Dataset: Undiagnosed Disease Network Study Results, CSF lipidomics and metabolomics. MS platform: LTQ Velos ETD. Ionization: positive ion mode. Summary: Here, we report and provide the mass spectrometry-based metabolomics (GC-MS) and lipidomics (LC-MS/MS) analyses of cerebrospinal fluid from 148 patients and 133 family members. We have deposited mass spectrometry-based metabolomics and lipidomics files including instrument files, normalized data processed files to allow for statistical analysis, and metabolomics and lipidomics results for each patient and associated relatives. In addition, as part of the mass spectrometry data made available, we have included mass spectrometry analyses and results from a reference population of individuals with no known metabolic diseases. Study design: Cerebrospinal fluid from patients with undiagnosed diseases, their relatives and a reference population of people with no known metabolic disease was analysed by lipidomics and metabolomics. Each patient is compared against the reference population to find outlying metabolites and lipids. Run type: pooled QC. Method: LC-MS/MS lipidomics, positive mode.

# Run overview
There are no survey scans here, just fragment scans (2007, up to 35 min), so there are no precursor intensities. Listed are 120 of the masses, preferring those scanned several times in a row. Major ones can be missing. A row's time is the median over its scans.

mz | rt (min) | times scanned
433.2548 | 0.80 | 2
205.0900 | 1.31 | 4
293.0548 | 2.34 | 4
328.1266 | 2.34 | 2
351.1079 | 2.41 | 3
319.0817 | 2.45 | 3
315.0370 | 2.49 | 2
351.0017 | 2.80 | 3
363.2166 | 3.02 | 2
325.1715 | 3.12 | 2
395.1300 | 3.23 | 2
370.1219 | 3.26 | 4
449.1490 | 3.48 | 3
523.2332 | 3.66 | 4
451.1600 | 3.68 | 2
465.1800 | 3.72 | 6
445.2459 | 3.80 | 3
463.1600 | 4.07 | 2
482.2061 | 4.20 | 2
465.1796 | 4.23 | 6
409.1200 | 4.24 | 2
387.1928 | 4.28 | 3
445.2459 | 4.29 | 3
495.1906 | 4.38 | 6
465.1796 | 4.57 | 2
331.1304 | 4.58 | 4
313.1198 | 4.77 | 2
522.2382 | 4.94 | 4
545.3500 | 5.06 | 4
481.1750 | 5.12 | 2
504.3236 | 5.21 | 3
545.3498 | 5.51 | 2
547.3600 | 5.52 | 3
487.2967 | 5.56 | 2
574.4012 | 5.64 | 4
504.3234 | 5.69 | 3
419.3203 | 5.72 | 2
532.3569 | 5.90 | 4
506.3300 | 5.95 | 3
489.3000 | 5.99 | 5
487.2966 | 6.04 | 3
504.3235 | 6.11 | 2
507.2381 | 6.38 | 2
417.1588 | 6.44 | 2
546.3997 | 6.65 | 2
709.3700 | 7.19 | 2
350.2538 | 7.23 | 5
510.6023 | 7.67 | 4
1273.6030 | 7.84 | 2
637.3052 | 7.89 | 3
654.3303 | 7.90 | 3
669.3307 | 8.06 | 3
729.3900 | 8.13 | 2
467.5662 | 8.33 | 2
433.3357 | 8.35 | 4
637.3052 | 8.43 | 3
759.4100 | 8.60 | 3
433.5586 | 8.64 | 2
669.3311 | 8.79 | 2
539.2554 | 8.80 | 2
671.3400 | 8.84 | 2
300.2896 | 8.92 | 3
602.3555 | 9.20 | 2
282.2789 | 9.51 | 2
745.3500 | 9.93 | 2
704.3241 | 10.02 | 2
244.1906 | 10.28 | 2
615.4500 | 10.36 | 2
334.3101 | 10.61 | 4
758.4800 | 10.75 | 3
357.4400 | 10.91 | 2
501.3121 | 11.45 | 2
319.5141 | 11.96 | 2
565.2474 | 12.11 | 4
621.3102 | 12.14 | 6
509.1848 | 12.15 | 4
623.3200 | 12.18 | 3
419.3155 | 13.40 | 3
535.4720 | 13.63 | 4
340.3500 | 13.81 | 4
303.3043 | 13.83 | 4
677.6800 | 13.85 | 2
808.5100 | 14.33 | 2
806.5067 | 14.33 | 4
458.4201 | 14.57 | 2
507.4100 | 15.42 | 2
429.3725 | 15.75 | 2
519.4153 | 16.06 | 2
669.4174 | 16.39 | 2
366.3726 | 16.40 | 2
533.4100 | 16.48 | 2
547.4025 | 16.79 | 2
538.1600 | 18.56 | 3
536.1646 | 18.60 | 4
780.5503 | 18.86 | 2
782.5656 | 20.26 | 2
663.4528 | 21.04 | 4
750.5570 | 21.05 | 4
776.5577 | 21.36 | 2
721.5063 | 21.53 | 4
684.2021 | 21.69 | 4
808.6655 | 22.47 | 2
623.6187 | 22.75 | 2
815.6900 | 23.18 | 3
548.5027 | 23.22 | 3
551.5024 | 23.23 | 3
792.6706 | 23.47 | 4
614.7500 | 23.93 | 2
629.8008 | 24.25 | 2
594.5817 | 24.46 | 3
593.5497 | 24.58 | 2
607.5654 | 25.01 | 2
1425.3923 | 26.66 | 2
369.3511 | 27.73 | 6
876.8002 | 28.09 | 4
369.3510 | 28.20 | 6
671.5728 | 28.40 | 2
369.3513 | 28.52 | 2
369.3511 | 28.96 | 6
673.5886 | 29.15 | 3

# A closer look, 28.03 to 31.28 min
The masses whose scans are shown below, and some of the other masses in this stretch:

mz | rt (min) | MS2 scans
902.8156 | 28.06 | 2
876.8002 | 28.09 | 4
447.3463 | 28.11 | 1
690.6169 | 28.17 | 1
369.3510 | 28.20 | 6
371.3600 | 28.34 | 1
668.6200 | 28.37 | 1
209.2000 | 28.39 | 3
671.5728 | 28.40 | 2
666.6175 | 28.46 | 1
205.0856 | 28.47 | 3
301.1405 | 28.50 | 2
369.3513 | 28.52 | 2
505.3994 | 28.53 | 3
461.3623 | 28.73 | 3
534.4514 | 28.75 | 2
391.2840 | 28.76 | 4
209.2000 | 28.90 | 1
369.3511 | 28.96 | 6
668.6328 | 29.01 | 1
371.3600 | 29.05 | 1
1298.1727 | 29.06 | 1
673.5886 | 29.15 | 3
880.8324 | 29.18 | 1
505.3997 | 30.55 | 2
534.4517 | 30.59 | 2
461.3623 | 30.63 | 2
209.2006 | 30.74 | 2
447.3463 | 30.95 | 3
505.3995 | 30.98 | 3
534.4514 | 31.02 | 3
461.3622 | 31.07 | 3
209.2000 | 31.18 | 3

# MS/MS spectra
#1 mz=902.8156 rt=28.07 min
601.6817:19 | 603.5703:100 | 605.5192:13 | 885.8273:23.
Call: Best ion formula, uncertain: C57H108NO6+.
Fragment ions: 603.5703: C40H75O3+

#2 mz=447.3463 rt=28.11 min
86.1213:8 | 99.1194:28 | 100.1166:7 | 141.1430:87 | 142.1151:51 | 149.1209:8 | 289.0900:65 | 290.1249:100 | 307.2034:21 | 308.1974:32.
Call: Best ion formula, uncertain: C28H47O4+. A better scan would help confirm this. Some main peaks are unassigned, so the spectrum may be mixed.

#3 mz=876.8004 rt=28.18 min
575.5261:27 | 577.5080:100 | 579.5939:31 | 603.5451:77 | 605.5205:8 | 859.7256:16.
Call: Best ion formula, uncertain: C55H106NO6+.
Fragment ions: 577.5080: C36H67NO4+•; 575.5261: C34H71O6+

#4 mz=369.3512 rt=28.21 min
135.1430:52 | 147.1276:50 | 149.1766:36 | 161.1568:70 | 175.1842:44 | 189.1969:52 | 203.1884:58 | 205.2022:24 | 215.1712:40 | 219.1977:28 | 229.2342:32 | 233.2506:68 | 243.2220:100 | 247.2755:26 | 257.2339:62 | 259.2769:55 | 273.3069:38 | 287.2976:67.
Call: Best ion formula, uncertain: C27H45+. A better scan would help confirm this. Some main peaks are unassigned, so the spectrum may be mixed.

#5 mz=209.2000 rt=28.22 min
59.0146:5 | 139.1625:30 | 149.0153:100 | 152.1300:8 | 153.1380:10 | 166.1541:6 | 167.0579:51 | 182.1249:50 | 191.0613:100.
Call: Best ion formula, uncertain: C13H25N2+. A better scan would help confirm this. Some main peaks are unassigned, so the spectrum may be mixed.

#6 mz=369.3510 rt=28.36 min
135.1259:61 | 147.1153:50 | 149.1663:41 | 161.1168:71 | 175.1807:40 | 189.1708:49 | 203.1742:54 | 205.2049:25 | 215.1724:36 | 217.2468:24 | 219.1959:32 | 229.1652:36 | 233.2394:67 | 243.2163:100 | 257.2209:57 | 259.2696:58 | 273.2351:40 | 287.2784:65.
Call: The ion is C27H45+. A better scan would help confirm this. Some main peaks are unassigned, so the spectrum may be mixed.

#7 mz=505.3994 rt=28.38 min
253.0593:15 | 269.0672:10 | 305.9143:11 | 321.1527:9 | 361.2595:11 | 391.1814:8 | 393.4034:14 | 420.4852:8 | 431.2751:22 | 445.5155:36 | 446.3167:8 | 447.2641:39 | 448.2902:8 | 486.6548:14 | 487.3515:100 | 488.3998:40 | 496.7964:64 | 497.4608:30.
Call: Best ion formula, uncertain: C30H53N2O4+. A better scan would help confirm this.

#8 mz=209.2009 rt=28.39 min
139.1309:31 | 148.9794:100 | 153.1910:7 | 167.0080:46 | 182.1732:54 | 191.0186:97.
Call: The ion is C13H25N2+. A better scan would help confirm this. Some main peaks are unassigned, so the spectrum may be mixed.

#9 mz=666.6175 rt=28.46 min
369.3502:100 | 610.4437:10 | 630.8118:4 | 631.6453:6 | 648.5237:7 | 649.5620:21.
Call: cholesteryl ester; CE 18:2; C45H76O2; [M+NH4]+. The chain is known only by its carbons and double bonds.
Fragment ions: 369.3502: C27H45+

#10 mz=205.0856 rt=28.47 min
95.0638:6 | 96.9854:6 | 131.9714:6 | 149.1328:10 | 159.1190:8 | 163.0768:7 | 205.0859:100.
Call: The ion is C12H13O3+. A better scan would help confirm this.

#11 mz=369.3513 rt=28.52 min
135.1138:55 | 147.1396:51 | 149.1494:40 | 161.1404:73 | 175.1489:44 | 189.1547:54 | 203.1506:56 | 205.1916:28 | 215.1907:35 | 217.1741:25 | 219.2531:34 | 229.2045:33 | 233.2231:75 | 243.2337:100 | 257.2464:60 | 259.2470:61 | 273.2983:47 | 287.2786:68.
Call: Best ion formula, uncertain: C27H45+. A better scan would help confirm this. Some main peaks are unassigned, so the spectrum may be mixed.

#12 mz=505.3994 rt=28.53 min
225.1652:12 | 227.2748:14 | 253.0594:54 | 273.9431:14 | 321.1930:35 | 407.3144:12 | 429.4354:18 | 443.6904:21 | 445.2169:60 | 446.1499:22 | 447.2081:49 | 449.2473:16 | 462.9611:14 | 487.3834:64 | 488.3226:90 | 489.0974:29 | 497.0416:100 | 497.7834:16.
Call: Best ion formula, uncertain: C30H53N2O4+.

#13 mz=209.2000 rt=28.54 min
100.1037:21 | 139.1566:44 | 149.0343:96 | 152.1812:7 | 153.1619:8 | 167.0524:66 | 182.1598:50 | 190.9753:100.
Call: Best ion formula, uncertain: C13H25N2+. A better scan would help confirm this. Some main peaks are unassigned, so the spectrum may be mixed.

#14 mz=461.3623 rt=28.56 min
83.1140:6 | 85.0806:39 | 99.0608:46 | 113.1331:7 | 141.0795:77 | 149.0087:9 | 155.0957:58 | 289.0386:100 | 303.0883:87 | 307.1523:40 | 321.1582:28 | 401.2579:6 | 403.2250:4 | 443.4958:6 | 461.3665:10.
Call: Best ion formula, uncertain: C29H49O4+. Another ion of the same compound would help confirm this. Some main peaks are unassigned, so the spectrum may be mixed.

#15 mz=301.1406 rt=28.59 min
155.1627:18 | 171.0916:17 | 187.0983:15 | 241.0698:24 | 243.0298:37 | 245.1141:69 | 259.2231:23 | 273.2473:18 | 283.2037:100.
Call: Best ion formula, uncertain: C16H22NaO4+.

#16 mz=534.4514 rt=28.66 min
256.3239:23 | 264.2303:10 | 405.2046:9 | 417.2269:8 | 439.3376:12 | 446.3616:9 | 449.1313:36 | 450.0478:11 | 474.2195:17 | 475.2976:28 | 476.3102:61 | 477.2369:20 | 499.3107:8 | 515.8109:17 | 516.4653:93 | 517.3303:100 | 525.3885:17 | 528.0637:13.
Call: Best ion formula, uncertain: C33H60NO4+.

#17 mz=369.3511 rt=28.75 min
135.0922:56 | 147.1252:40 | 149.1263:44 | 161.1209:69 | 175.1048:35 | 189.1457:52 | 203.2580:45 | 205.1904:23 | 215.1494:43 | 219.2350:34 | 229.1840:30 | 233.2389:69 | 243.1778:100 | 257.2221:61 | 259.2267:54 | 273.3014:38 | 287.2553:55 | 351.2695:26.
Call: The ion is C27H45+. A better scan would help confirm this. Some main peaks are unassigned, so the spectrum may be mixed.

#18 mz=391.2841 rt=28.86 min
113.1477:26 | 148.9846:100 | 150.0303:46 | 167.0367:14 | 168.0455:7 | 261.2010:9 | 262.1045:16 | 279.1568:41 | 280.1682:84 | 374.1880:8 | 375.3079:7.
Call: Best ion formula, uncertain: C24H39O4+.

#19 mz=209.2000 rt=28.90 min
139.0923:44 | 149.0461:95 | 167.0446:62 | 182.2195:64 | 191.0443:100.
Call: Best ion formula, uncertain: C13H25N2+. A better scan would help confirm this. Some main peaks are unassigned, so the spectrum may be mixed.

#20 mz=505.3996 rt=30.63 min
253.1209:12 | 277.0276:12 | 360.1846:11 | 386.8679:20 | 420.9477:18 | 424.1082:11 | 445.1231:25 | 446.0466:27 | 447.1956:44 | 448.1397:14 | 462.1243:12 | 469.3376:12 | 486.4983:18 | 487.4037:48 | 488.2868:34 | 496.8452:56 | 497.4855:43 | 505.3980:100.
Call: Best ion formula, uncertain: C30H53N2O4+. A better scan would help confirm this. Some main peaks are unassigned, so the spectrum may be mixed.

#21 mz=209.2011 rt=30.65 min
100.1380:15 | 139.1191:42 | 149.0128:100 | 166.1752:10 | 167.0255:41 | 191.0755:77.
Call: Likely siloxane background ion. A better scan would help confirm this.

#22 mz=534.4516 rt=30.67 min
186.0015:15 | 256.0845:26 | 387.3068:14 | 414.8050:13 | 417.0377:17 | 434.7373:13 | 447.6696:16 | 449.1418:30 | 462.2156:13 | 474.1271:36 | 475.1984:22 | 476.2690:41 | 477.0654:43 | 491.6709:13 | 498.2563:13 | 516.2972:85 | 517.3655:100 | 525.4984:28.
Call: Best ion formula, uncertain: C33H60NO4+. A better scan would help confirm this. Some main peaks are unassigned, so the spectrum may be mixed.

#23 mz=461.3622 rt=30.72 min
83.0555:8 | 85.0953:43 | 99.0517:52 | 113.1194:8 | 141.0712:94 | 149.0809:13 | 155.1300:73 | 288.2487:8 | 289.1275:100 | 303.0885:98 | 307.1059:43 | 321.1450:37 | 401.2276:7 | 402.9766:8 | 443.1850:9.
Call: Best ion formula, uncertain: C29H49O4+. Another ion of the same compound would help confirm this. Some main peaks are unassigned, so the spectrum may be mixed.

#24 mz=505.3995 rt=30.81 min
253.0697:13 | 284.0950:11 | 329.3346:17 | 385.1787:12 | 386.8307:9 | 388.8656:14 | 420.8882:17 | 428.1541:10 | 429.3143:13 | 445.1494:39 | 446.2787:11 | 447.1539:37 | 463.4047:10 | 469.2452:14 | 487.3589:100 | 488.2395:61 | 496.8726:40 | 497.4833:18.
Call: Best ion formula, uncertain: C30H53N2O4+. A better scan would help confirm this. Some main peaks are unassigned, so the spectrum may be mixed.

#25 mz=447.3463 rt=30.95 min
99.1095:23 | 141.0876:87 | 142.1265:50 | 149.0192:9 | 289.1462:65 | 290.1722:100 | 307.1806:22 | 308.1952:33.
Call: Best ion formula, uncertain: C28H47O4+. A better scan would help confirm this. Some main peaks are unassigned, so the spectrum may be mixed.

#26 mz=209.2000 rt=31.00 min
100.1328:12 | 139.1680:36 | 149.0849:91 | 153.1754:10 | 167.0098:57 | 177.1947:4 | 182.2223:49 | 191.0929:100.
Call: Likely siloxane background ion. A better scan would help confirm this.

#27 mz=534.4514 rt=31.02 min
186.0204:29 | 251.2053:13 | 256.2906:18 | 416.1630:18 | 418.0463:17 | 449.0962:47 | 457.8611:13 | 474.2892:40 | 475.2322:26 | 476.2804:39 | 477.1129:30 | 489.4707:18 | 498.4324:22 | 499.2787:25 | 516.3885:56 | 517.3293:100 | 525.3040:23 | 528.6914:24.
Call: Best ion formula, uncertain: C33H60NO4+. A better scan would help confirm this. Some main peaks are unassigned, so the spectrum may be mixed.

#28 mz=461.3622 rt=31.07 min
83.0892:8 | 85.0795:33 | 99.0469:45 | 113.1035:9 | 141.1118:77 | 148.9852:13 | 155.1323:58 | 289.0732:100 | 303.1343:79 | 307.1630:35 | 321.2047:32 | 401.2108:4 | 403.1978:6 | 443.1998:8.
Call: Best ion formula, uncertain: C29H49O4+. Another ion of the same compound would help confirm this. Some main peaks are unassigned, so the spectrum may be mixed.

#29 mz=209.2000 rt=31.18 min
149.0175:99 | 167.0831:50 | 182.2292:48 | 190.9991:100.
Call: Likely siloxane background ion. A better scan would help confirm this.

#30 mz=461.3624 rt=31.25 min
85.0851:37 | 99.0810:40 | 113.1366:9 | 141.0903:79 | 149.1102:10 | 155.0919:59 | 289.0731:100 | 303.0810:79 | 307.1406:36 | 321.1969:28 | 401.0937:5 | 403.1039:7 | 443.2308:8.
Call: Best ion formula, uncertain: C29H49O4+. Another ion of the same compound would help confirm this. Some main peaks are unassigned, so the spectrum may be mixed.

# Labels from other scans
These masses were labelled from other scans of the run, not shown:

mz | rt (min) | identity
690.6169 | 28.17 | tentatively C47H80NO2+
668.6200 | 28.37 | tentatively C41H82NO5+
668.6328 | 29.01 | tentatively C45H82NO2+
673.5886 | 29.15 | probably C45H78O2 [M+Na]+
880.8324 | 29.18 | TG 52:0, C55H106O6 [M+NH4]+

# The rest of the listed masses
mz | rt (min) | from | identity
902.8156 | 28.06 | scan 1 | tentatively C57H108NO6+
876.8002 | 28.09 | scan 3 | tentatively C55H106NO6+
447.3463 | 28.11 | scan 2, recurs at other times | tentatively C28H47O4+ (the spectrum may be mixed) (perhaps background, or a peak's tail)
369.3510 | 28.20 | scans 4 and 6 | tentatively C27H45+ (the spectrum may be mixed)
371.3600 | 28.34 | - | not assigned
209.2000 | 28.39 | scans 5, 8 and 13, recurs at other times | tentatively C13H25N2+ (the spectrum may be mixed) (perhaps background, or a peak's tail)
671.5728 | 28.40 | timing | probably [M+Na]+ of the molecule that gives 666.6175 (CE 18:2)
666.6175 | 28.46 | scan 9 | CE 18:2, C45H76O2 [M+NH4]+
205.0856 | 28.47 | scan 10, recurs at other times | probably C12H13O3+ (perhaps background, or a peak's tail)
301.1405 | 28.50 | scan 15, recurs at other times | tentatively C16H22NaO4+ (perhaps background, or a peak's tail)
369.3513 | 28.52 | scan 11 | tentatively C27H45+ (the spectrum may be mixed)
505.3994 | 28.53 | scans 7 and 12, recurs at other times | tentatively C30H53N2O4+ (perhaps background, or a peak's tail)
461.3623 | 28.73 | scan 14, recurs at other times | tentatively C29H49O4+ (the spectrum may be mixed) (perhaps background, or a peak's tail)
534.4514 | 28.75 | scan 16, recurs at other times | tentatively C33H60NO4+ (perhaps background, or a peak's tail)
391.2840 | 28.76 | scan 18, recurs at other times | tentatively C24H39O4+ (perhaps background, or a peak's tail)
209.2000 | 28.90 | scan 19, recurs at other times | tentatively C13H25N2+ (the spectrum may be mixed) (perhaps background, or a peak's tail)
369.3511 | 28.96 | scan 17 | probably C27H45+ (the spectrum may be mixed)
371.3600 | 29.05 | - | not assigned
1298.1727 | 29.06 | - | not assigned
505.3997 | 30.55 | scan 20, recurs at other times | tentatively C30H53N2O4+ (the spectrum may be mixed) (perhaps background, or a peak's tail)
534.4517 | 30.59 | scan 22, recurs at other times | tentatively C33H60NO4+ (the spectrum may be mixed) (perhaps background, or a peak's tail)
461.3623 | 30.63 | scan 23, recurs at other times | tentatively C29H49O4+ (the spectrum may be mixed) (perhaps background, or a peak's tail)
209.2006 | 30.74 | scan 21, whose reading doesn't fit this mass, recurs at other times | not assigned (perhaps background, or a peak's tail)
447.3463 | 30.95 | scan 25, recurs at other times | tentatively C28H47O4+ (the spectrum may be mixed) (perhaps background, or a peak's tail)
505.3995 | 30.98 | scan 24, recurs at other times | tentatively C30H53N2O4+ (the spectrum may be mixed) (perhaps background, or a peak's tail)
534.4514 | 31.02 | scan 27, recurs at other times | tentatively C33H60NO4+ (the spectrum may be mixed) (perhaps background, or a peak's tail)
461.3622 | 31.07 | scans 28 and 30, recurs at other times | tentatively C29H49O4+ (the spectrum may be mixed) (perhaps background, or a peak's tail)
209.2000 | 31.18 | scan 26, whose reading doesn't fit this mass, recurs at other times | not assigned (perhaps background, or a peak's tail)

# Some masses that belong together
- At 28.46 min, 2 masses probably come from one molecule, CE 18:2 (C45H76O2): 666.6175 [M+NH4]+ and 671.5728 [M+Na]+.